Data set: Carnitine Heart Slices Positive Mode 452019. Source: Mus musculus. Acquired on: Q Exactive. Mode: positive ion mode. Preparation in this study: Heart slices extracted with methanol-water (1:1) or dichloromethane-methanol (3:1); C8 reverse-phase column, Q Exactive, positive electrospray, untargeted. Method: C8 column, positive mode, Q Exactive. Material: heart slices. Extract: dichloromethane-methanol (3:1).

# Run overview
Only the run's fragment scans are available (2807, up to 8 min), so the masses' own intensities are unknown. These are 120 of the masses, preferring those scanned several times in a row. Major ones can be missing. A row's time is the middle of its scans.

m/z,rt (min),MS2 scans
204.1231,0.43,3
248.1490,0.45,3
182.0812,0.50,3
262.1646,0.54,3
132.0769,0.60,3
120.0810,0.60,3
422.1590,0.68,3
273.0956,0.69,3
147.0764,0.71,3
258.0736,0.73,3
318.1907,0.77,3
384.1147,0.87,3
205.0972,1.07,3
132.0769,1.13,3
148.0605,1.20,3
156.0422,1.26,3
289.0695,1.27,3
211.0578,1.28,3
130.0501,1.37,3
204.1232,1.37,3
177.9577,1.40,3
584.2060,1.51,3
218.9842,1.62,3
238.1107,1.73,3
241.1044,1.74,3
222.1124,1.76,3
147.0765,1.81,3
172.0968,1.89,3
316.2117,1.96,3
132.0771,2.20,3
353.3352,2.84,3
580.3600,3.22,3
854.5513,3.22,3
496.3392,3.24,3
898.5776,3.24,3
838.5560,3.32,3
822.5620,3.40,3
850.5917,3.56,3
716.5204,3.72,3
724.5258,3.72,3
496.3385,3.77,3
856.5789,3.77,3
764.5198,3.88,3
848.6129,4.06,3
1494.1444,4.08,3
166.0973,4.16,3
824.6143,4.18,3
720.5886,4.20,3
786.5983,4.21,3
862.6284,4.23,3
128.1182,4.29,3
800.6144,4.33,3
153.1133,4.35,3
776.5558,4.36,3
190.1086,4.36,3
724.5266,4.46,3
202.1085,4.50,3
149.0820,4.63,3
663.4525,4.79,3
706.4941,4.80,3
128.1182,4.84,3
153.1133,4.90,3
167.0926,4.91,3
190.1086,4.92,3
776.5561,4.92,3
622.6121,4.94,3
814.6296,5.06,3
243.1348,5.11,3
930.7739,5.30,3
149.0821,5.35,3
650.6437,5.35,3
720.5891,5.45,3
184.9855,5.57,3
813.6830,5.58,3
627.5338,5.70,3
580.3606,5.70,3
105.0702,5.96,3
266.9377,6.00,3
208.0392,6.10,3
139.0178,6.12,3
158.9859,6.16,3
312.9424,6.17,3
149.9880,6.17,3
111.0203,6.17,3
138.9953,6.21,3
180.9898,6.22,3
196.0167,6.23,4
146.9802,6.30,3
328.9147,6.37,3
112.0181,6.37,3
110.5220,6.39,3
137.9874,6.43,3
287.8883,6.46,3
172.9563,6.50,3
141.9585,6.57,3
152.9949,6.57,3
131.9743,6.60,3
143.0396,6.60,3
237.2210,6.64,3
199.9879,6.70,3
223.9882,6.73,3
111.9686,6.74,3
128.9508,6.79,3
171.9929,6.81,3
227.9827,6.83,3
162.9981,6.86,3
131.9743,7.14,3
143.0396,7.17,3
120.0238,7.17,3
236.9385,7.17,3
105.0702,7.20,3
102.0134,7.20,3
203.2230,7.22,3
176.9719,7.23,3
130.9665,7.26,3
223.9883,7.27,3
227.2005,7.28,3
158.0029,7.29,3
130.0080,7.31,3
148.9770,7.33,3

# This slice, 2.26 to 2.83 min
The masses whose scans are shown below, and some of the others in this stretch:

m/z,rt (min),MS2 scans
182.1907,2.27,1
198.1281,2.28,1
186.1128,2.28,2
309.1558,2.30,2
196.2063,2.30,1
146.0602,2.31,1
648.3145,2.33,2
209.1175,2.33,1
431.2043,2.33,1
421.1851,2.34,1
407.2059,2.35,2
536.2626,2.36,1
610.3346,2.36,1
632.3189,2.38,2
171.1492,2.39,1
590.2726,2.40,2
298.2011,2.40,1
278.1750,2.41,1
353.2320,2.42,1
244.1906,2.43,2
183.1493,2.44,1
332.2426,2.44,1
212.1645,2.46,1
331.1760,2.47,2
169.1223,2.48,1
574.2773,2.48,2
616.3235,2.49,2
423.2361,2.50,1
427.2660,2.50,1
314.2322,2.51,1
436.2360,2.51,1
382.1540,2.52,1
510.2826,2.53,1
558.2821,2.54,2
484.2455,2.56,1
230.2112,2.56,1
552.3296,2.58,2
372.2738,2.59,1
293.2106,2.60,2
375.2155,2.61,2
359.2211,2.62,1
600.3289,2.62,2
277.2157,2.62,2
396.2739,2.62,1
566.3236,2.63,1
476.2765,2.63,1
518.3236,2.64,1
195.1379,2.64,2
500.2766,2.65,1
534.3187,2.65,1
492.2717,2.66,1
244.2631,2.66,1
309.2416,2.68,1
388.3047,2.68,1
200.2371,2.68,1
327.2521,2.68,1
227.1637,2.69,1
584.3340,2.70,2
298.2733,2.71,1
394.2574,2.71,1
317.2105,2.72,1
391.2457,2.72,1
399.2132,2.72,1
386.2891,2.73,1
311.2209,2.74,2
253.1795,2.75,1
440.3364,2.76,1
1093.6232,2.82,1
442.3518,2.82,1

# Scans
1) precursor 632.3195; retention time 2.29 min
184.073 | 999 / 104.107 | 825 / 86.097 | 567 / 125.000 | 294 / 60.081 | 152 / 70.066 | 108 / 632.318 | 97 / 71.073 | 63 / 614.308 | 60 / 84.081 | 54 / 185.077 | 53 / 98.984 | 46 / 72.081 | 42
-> Fragments with one fitting formula: 104.107 C5H14NO+, 86.097 C5H12N+, 84.081 C5H10N+, 70.066 C4H8N+, 60.081 C3H10N+. Possible markers: 104.107 (choline).

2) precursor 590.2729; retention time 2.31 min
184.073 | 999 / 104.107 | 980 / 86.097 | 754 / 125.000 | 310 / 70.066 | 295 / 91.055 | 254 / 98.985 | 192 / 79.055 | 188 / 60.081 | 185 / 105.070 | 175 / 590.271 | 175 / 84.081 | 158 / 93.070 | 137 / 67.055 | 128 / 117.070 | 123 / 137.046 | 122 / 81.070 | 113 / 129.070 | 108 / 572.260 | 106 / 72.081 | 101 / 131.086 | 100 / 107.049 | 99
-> Formula candidates: C32H41NNaO8+ 0.17. Fragments with one fitting formula: 131.086 C10H11+, 129.070 C10H9+, 117.070 C9H9+, 107.049 C7H7O+, 105.070 C8H9+, 104.107 C5H14NO+, 93.070 C7H9+, 91.055 C7H7+, 86.097 C5H12N+, 84.081 C5H10N+, 81.070 C6H9+, 79.055 C6H7+, 72.081 C4H10N+, 70.066 C4H8N+, 67.055 C5H7+, 60.081 C3H10N+. Possible markers: 104.107 (choline), 91.055 (benzyl or tropylium), 84.081 (lysine or pipecolate immonium).

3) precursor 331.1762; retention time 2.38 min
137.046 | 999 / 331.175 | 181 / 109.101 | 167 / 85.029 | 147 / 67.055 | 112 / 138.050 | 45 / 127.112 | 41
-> Formula candidates: C17H23N4O3+ 0.48. Fragments with one fitting formula: 109.101 C8H13+, 85.029 C4H5O2+, 67.055 C5H7+.

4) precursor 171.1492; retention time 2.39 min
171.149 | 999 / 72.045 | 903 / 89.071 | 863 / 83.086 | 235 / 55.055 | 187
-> C9H19N2O+; most likely C9H18N2O as [M+H]+. No structure assigned. Estimated probability 0.90.
Peak assignments:
- 55.055 C4H7+
- 72.045 C3H6NO+
- 83.086 C6H11+
- 89.071 C3H9N2O+
- 171.149 C9H19N2O+ (precursor)
Chance of each structure for C9H18N2O [M+H]+:
- 3-Cyclohexyl-1,1-dimethylurea, CN(C)C(=O)NC1CCCCC1 0.49
- other 0.51

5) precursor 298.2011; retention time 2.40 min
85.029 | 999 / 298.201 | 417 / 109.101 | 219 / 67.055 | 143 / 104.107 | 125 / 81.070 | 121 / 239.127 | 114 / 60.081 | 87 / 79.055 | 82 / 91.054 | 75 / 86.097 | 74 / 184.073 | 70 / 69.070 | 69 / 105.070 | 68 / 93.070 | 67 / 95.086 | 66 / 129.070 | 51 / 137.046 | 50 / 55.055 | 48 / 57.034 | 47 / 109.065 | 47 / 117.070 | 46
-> [M+H]+ of CAR 9:2, C16H27NO4 (rule-based lipid annotation).
Peak assignments:
- 55.055 C4H7+
- 57.034 C3H5O+
- 60.081 C3H10N+
- 67.055 C5H7+
- 69.070 C5H9+
- 79.055 C6H7+
- 81.070 C6H9+
- 85.029 C4H5O2+
- 86.097 C5H12N+
- 91.054 C7H7+
- 93.070 C7H9+
- 95.086 C7H11+
- 104.107 C5H14NO+
- 105.070 C8H9+
- 109.065 C7H9O+
- 109.101 C8H13+
- 117.070 C9H9+
- 129.070 C10H9+
- 298.201 C16H28NO4+ (precursor)

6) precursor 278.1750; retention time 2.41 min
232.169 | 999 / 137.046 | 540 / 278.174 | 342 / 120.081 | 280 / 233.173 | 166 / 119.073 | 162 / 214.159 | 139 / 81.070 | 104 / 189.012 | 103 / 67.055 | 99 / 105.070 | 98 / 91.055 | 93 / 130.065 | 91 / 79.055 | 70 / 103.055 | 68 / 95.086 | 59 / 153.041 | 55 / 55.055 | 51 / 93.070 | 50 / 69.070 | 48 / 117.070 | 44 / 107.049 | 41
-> C16H24NO3+; most likely C16H23NO3 as [M+H]+. No structure assigned. Estimated probability 0.92.
Peak assignments:
- 55.055 C4H7+
- 67.055 C5H7+
- 69.070 C5H9+
- 79.055 C6H7+
- 81.070 C6H9+
- 91.055 C7H7+
- 93.070 C7H9+
- 95.086 C7H11+
- 103.055 C8H7+
- 105.070 C8H9+
- 107.049 C7H7O+
- 117.070 C9H9+
- 119.073 C8H9N+•
- 120.081 C8H10N+
- 130.065 C9H8N+
- 214.159 C15H20N+
- 232.169 C15H22NO+
- 278.174 C16H24NO3+ (precursor)

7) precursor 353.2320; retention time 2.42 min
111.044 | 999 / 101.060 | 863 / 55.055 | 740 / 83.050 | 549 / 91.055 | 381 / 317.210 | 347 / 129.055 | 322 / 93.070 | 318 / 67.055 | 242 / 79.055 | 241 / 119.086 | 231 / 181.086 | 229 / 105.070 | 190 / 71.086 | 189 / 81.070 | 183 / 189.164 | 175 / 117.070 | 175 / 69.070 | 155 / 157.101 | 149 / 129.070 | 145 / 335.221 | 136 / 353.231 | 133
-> The ion is C20H33O5+. Estimated probability 1.00.
Peak assignments:
- 55.055 C4H7+
- 67.055 C5H7+
- 69.070 C5H9+
- 71.086 C5H11+
- 79.055 C6H7+
- 81.070 C6H9+
- 83.050 C5H7O+
- 91.055 C7H7+
- 93.070 C7H9+
- 101.060 C5H9O2+
- 105.070 C8H9+
- 111.044 C6H7O2+
- 117.070 C9H9+
- 119.086 C9H11+
- 129.055 C6H9O3+
- 129.070 C10H9+
- 157.101 C12H13+
- 181.086 C10H13O3+
- 189.164 C14H21+
- 335.221 C20H31O4+
- 353.231 C20H33O5+ (precursor)

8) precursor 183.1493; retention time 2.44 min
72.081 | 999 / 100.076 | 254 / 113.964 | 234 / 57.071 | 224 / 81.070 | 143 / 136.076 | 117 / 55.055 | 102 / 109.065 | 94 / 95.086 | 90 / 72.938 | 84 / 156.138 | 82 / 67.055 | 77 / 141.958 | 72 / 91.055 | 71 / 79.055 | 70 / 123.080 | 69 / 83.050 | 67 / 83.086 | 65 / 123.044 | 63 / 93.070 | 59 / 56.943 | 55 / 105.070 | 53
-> The ion is C10H19N2O+. Estimated probability 1.00.
Peak assignments:
- 55.055 C4H7+
- 57.071 C4H9+
- 67.055 C5H7+
- 72.081 C4H10N+
- 79.055 C6H7+
- 81.070 C6H9+
- 83.050 C5H7O+
- 83.086 C6H11+
- 91.055 C7H7+
- 93.070 C7H9+
- 95.086 C7H11+
- 100.076 C5H10NO+
- 105.070 C8H9+
- 109.065 C7H9O+
- 123.080 C8H11O+
- 156.138 C9H18NO+

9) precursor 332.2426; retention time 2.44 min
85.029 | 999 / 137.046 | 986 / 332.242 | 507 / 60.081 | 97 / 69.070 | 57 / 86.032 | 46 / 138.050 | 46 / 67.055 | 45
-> [M+H]+ of CAR 10:0;O, C17H33NO5 (rule-based lipid annotation). The places of the oxygens and of any double bond are not determined.
Peak assignments:
- 60.081 C3H10N+
- 67.055 C5H7+
- 69.070 C5H9+
- 85.029 C4H5O2+
- 137.046 C4H9O5+
- 332.242 C17H34NO5+ (precursor)

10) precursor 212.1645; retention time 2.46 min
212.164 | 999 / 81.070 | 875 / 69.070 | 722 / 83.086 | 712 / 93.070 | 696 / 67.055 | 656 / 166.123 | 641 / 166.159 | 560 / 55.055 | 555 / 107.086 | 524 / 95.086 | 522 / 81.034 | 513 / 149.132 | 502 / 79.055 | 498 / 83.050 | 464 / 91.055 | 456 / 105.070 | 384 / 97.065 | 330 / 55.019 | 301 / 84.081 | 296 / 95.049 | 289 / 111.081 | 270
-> The ion is C12H22NO2+. Estimated probability 1.00.
Peak assignments:
- 55.019 C3H3O+
- 55.055 C4H7+
- 67.055 C5H7+
- 69.070 C5H9+
- 79.055 C6H7+
- 81.034 C5H5O+
- 81.070 C6H9+
- 83.050 C5H7O+
- 83.086 C6H11+
- 84.081 C5H10N+
- 91.055 C7H7+
- 93.070 C7H9+
- 95.049 C6H7O+
- 95.086 C7H11+
- 97.065 C6H9O+
- 105.070 C8H9+
- 107.086 C8H11+
- 111.081 C7H11O+
- 149.132 C11H17+
- 166.123 C10H16NO+
- 166.159 C11H20N+
- 212.164 C12H22NO2+ (precursor)
Chance of each structure:
- 12-amino-12-oxododecanoic acid, NC(=O)CCCCCCCCCCC(=O)O as [M+H-H2O]+ (in silico) 0.06
- azacyclotridecane-2,13-dione, O=C1CCCCCCCCCCC(=O)N1 as [M+H]+ 0.06
- other 0.88

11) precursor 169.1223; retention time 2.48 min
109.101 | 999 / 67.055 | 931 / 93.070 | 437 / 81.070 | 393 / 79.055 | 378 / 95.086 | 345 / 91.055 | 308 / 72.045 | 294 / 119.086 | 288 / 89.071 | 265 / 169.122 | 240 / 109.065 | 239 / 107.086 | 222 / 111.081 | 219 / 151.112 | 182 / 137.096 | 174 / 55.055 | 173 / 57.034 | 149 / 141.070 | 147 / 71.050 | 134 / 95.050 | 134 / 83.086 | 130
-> The ion is C10H17O2+. Estimated probability 1.00.
Peak assignments:
- 55.055 C4H7+
- 57.034 C3H5O+
- 67.055 C5H7+
- 71.050 C4H7O+
- 79.055 C6H7+
- 81.070 C6H9+
- 83.086 C6H11+
- 91.055 C7H7+
- 93.070 C7H9+
- 95.050 C6H7O+
- 95.086 C7H11+
- 107.086 C8H11+
- 109.065 C7H9O+
- 109.101 C8H13+
- 111.081 C7H11O+
- 119.086 C9H11+
- 137.096 C9H13O+
- 151.112 C10H15O+
- 169.122 C10H17O2+ (precursor)

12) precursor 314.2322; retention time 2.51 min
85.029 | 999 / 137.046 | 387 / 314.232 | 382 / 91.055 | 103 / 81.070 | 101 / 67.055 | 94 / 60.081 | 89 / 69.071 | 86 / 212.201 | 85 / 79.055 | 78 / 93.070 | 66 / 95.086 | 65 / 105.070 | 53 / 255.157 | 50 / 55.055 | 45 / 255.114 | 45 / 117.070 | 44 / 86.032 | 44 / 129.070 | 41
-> The ion is C17H32NO4+. Estimated probability 1.00. Likely class: Fatty Acyls.
Peak assignments:
- 55.055 C4H7+
- 60.081 C3H10N+
- 67.055 C5H7+
- 69.071 C5H9+
- 79.055 C6H7+
- 81.070 C6H9+
- 85.029 C4H5O2+
- 91.055 C7H7+
- 93.070 C7H9+
- 95.086 C7H11+
- 105.070 C8H9+
- 117.070 C9H9+
- 129.070 C10H9+
- 212.201 C13H26NO+
- 314.232 C17H32NO4+ (precursor)

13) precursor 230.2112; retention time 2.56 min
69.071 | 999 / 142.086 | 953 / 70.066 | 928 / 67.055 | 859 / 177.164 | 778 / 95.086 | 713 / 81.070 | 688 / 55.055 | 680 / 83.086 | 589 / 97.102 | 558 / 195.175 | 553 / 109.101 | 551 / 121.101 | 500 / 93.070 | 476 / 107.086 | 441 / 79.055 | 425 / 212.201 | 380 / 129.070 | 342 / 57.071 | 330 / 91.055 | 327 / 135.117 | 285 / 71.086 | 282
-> The ion is C13H28NO2+. Estimated probability 0.99.
Peak assignments:
- 55.055 C4H7+
- 57.071 C4H9+
- 67.055 C5H7+
- 69.071 C5H9+
- 71.086 C5H11+
- 79.055 C6H7+
- 81.070 C6H9+
- 83.086 C6H11+
- 91.055 C7H7+
- 93.070 C7H9+
- 95.086 C7H11+
- 97.102 C7H13+
- 107.086 C8H11+
- 109.101 C8H13+
- 121.101 C9H13+
- 135.117 C10H15+
- 177.164 C13H21+
- 195.175 C13H23O+
- 212.201 C13H26NO+

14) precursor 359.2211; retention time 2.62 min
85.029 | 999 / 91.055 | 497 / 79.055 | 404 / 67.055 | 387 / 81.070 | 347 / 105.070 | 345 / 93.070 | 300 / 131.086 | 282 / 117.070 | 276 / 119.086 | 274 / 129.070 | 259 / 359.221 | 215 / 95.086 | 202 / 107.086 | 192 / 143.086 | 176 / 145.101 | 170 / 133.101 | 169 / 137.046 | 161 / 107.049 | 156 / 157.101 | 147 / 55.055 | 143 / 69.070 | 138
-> The ion is C22H31O4+. Estimated probability 1.00.
Peak assignments:
- 55.055 C4H7+
- 67.055 C5H7+
- 69.070 C5H9+
- 79.055 C6H7+
- 81.070 C6H9+
- 85.029 C4H5O2+
- 91.055 C7H7+
- 93.070 C7H9+
- 95.086 C7H11+
- 105.070 C8H9+
- 107.049 C7H7O+
- 107.086 C8H11+
- 117.070 C9H9+
- 119.086 C9H11+
- 129.070 C10H9+
- 131.086 C10H11+
- 133.101 C10H13+
- 143.086 C11H11+
- 145.101 C11H13+
- 157.101 C12H13+
- 359.221 C22H31O4+ (precursor)

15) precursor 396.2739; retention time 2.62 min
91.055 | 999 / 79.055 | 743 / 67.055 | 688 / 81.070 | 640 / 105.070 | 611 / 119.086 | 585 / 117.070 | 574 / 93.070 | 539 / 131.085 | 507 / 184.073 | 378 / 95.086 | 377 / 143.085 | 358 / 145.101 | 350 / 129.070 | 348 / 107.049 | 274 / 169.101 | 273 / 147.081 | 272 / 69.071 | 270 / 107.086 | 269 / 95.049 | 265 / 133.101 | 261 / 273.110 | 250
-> Precursor ion composition C22H38NO5+; no structure assigned.
Peak assignments:
- 67.055 C5H7+
- 69.071 C5H9+
- 79.055 C6H7+
- 81.070 C6H9+
- 91.055 C7H7+
- 93.070 C7H9+
- 95.049 C6H7O+
- 95.086 C7H11+
- 105.070 C8H9+
- 107.049 C7H7O+
- 107.086 C8H11+
- 117.070 C9H9+
- 119.086 C9H11+
- 129.070 C10H9+
- 131.085 C10H11+
- 133.101 C10H13+
- 143.085 C11H11+
- 145.101 C11H13+
- 147.081 C10H11O+
- 169.101 C13H13+

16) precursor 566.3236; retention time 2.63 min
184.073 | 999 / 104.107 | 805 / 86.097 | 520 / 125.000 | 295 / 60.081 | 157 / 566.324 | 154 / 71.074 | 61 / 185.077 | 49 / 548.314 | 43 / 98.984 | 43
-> The ion is C28H50NNaO7P+. Estimated probability 0.98. Likely class: Glycerophospholipids.
Peak assignments:
- 60.081 C3H10N+
- 86.097 C5H12N+
- 104.107 C5H14NO+
- 548.314 C28H48NNaO6P+
- 566.324 C28H50NNaO7P+ (precursor)

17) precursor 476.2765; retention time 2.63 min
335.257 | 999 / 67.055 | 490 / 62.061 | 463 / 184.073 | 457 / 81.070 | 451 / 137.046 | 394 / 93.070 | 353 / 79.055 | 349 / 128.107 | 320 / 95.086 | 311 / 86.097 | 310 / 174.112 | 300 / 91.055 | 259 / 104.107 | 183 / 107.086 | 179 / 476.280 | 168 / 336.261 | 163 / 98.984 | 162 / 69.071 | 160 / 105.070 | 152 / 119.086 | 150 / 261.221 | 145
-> The ion is C23H43NO7P+. Estimated probability 0.99. Likely class: Glycerophospholipids.
Peak assignments:
- 62.061 C2H8NO+
- 67.055 C5H7+
- 69.071 C5H9+
- 79.055 C6H7+
- 81.070 C6H9+
- 86.097 C5H12N+
- 91.055 C7H7+
- 93.070 C7H9+
- 95.086 C7H11+
- 98.984 H4O4P+
- 104.107 C5H14NO+
- 105.070 C8H9+
- 107.086 C8H11+
- 119.086 C9H11+
- 128.107 C7H14NO+
- 174.112 C8H16NO3+
- 261.221 C18H29O+
- 335.257 C21H35O3+
- 476.280 C23H43NO7P+ (precursor)

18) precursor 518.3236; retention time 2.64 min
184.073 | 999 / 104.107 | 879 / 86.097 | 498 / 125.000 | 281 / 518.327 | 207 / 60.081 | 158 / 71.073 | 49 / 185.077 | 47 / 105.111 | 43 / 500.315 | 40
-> Lipid: LPC 18:3 (C26H48NO7P, [M+H]+). The chain is known only by its carbons and double bonds.
Peak assignments:
- 60.081 C3H10N+
- 86.097 C5H12N+
- 104.107 C5H14NO+
- 125.000 C2H6O4P+
- 500.315 C26H47NO6P+
- 518.327 C26H49NO7P+ (precursor)

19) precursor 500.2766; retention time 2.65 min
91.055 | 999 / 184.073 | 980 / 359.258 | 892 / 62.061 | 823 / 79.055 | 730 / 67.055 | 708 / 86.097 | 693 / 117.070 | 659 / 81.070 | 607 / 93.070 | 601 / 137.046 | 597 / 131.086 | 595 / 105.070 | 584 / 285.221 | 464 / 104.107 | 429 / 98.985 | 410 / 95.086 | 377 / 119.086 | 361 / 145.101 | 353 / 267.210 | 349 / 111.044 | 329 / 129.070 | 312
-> The ion is C25H43NO7P+. Estimated probability 0.91. Likely class: Glycerophospholipids.
Peak assignments:
- 62.061 C2H8NO+
- 67.055 C5H7+
- 79.055 C6H7+
- 81.070 C6H9+
- 86.097 C5H12N+
- 91.055 C7H7+
- 93.070 C7H9+
- 95.086 C7H11+
- 98.985 H4O4P+
- 104.107 C5H14NO+
- 105.070 C8H9+
- 111.044 C6H7O2+
- 117.070 C9H9+
- 119.086 C9H11+
- 129.070 C10H9+
- 131.086 C10H11+
- 145.101 C11H13+
- 285.221 C20H29O+
- 359.258 C23H35O3+

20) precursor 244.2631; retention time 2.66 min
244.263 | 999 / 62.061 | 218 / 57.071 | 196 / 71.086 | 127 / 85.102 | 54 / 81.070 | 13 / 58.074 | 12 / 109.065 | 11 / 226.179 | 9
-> C15H34NO+; most likely C15H33NO as [M+H]+. No structure assigned. Estimated probability 0.97.
Peak assignments:
- 57.071 C4H9+
- 62.061 C2H8NO+
- 71.086 C5H11+
- 81.070 C6H9+
- 85.102 C6H13+
- 244.263 C15H34NO+ (precursor)
Chance of each structure for C15H33NO [M+H]+:
- 2-(tridecan-2-ylamino)ethanol, CCCCCCCCCCCC(C)NCCO 0.15
- other 0.85

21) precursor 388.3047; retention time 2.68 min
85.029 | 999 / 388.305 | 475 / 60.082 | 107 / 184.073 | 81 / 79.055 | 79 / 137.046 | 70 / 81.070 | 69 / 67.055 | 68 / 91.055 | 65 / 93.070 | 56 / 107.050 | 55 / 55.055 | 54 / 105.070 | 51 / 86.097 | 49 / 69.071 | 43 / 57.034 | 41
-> Level 3: CAR 14:0;O | C21H41NO5 | [M+H]+. Only the carbons, unsaturation and extra oxygens of the chain are known.
Peak assignments:
- 55.055 C4H7+
- 57.034 C3H5O+
- 60.082 C3H10N+
- 67.055 C5H7+
- 69.071 C5H9+
- 79.055 C6H7+
- 81.070 C6H9+
- 85.029 C4H5O2+
- 86.097 C5H12N+
- 91.055 C7H7+
- 93.070 C7H9+
- 105.070 C8H9+
- 107.050 C7H7O+
- 388.305 C21H42NO5+ (precursor)

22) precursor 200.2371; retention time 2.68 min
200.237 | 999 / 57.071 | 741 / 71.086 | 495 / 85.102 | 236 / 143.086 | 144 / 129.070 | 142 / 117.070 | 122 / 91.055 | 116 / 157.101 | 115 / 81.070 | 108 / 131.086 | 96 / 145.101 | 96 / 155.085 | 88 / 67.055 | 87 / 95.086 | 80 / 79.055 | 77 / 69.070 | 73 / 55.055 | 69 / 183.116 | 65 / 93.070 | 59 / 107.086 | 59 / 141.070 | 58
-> The ion is C13H30N+. Estimated probability 0.99.
Peak assignments:
- 55.055 C4H7+
- 57.071 C4H9+
- 69.070 C5H9+
- 71.086 C5H11+
- 85.102 C6H13+
- 200.237 C13H30N+ (precursor)

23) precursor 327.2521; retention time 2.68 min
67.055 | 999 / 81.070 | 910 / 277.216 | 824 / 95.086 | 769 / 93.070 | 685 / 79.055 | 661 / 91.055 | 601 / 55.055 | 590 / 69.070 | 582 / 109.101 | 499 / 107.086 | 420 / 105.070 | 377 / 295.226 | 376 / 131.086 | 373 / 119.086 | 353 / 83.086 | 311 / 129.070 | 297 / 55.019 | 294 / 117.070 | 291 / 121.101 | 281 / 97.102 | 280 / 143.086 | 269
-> C19H35O4+; most likely C19H34O4 as [M+H]+. No structure assigned. Estimated probability 0.80. Likely class: Fatty Acyls.
Peak assignments:
- 55.019 C3H3O+
- 55.055 C4H7+
- 67.055 C5H7+
- 69.070 C5H9+
- 79.055 C6H7+
- 81.070 C6H9+
- 83.086 C6H11+
- 91.055 C7H7+
- 93.070 C7H9+
- 95.086 C7H11+
- 97.102 C7H13+
- 105.070 C8H9+
- 107.086 C8H11+
- 109.101 C8H13+
- 117.070 C9H9+
- 119.086 C9H11+
- 121.101 C9H13+
- 129.070 C10H9+
- 131.086 C10H11+
- 143.086 C11H11+
- 277.216 C18H29O2+

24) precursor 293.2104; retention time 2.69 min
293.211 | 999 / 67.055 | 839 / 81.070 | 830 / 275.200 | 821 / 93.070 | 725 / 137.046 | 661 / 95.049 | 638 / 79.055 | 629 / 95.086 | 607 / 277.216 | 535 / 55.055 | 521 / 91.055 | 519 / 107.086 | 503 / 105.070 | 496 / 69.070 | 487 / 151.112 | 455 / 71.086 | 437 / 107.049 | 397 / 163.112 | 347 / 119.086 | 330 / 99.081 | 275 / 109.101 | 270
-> The ion is C18H29O3+. Estimated probability 1.00. Likely class: Fatty Acyls.
Peak assignments:
- 55.055 C4H7+
- 67.055 C5H7+
- 69.070 C5H9+
- 71.086 C5H11+
- 79.055 C6H7+
- 81.070 C6H9+
- 91.055 C7H7+
- 93.070 C7H9+
- 95.049 C6H7O+
- 95.086 C7H11+
- 99.081 C6H11O+
- 105.070 C8H9+
- 107.049 C7H7O+
- 107.086 C8H11+
- 109.101 C8H13+
- 119.086 C9H11+
- 151.112 C10H15O+
- 163.112 C11H15O+
- 275.200 C18H27O2+
- 293.211 C18H29O3+ (precursor)

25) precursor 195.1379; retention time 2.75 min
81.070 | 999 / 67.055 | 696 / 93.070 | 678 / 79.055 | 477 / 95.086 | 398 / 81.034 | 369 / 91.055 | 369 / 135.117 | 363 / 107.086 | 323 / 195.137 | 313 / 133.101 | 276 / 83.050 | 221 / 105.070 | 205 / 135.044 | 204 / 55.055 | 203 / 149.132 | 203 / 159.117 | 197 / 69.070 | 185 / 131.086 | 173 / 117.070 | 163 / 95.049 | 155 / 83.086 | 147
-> The ion is C12H19O2+. Estimated probability 1.00.
Peak assignments:
- 55.055 C4H7+
- 67.055 C5H7+
- 69.070 C5H9+
- 79.055 C6H7+
- 81.034 C5H5O+
- 81.070 C6H9+
- 83.050 C5H7O+
- 83.086 C6H11+
- 91.055 C7H7+
- 93.070 C7H9+
- 95.049 C6H7O+
- 95.086 C7H11+
- 105.070 C8H9+
- 107.086 C8H11+
- 117.070 C9H9+
- 131.086 C10H11+
- 133.101 C10H13+
- 135.117 C10H15+
- 149.132 C11H17+
- 159.117 C12H15+
- 195.137 C12H19O2+ (precursor)

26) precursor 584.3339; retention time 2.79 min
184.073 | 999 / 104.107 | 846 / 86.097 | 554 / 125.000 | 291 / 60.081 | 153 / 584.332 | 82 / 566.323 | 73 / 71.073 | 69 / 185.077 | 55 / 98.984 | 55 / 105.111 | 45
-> A weak lead: LPC 22:6;O, C30H50NO8P, [M+H]+. Estimated probability 0.59.
Peak assignments:
- 60.081 C3H10N+
- 86.097 C5H12N+
- 98.984 H4O4P+
- 104.107 C5H14NO+
- 125.000 C2H6O4P+
- 566.323 C30H49NO7P+
- 584.332 C30H51NO8P+ (precursor)

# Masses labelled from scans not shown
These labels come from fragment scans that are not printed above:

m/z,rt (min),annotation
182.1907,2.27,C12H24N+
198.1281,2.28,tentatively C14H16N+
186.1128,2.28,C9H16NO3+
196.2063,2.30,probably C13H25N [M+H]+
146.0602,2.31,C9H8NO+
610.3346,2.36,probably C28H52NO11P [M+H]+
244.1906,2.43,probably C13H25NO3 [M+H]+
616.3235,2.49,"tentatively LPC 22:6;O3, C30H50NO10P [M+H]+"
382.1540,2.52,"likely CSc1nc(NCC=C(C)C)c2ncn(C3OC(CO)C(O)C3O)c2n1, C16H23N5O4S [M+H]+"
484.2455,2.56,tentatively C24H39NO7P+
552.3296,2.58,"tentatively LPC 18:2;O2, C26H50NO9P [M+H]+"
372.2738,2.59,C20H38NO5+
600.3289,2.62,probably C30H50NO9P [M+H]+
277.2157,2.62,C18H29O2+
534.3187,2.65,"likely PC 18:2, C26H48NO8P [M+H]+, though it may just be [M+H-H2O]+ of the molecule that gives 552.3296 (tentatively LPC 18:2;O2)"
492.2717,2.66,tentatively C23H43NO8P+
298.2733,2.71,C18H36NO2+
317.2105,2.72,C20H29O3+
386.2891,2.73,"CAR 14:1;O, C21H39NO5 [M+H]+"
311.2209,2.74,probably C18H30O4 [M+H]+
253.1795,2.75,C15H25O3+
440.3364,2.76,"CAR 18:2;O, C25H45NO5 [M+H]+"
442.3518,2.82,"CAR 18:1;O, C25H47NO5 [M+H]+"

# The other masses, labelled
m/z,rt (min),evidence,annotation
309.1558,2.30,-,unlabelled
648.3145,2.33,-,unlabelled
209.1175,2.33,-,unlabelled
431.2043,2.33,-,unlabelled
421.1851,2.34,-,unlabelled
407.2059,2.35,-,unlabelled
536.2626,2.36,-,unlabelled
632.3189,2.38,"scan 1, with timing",probably [M+Na]+ of the molecule that gives 610.3346 (C28H52NO11P)
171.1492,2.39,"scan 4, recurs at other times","probably C9H18N2O [M+H]+ (perhaps background, or a peak's tail)"
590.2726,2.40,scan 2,unlabelled
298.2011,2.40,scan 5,"CAR 9:2, C16H27NO4 [M+H]+"
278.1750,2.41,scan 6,probably C16H23NO3 [M+H]+
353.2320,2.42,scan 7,C20H33O5+
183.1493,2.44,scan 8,C10H19N2O+
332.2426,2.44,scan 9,"CAR 10:0;O, C17H33NO5 [M+H]+"
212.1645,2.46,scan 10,C12H22NO2+
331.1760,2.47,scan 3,unlabelled
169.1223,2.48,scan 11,C10H17O2+
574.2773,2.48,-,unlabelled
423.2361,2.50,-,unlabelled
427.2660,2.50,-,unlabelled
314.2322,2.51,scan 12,C17H32NO4+
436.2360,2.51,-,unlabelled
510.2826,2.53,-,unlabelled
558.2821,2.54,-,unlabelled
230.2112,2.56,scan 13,C13H28NO2+
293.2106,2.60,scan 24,C18H29O3+
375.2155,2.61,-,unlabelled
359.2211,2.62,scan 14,C22H31O4+
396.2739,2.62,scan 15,C22H38NO5+
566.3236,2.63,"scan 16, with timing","C28H50NNaO7P+, though it may just be [M+H-H2O]+ of the molecule that gives 584.3340 (tentatively LPC 22:6;O)"
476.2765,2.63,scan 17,C23H43NO7P+
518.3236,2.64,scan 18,"LPC 18:3, C26H48NO7P [M+H]+"
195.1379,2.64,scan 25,C12H19O2+
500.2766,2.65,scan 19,C25H43NO7P+
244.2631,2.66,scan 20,probably C15H33NO [M+H]+
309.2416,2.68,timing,probably [M+H-H2O]+ of the molecule that gives 327.2521 (C19H34O4)
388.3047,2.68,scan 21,"CAR 14:0;O, C21H41NO5 [M+H]+"
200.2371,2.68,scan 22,C13H30N+
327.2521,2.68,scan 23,probably C19H34O4 [M+H]+
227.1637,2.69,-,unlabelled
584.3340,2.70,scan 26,"tentatively LPC 22:6;O, C30H50NO8P [M+H]+"
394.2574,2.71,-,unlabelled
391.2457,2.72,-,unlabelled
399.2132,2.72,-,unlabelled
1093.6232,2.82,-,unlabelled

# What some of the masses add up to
- At 2.36 min, 2 masses probably come from one molecule, C28H52NO11P: 610.3346 [M+H]+ and 632.3189 [M+Na]+.
- At 2.68 min, 2 masses probably come from one molecule, C19H34O4: 327.2521 [M+H]+ and 309.2416 [M+H-H2O]+.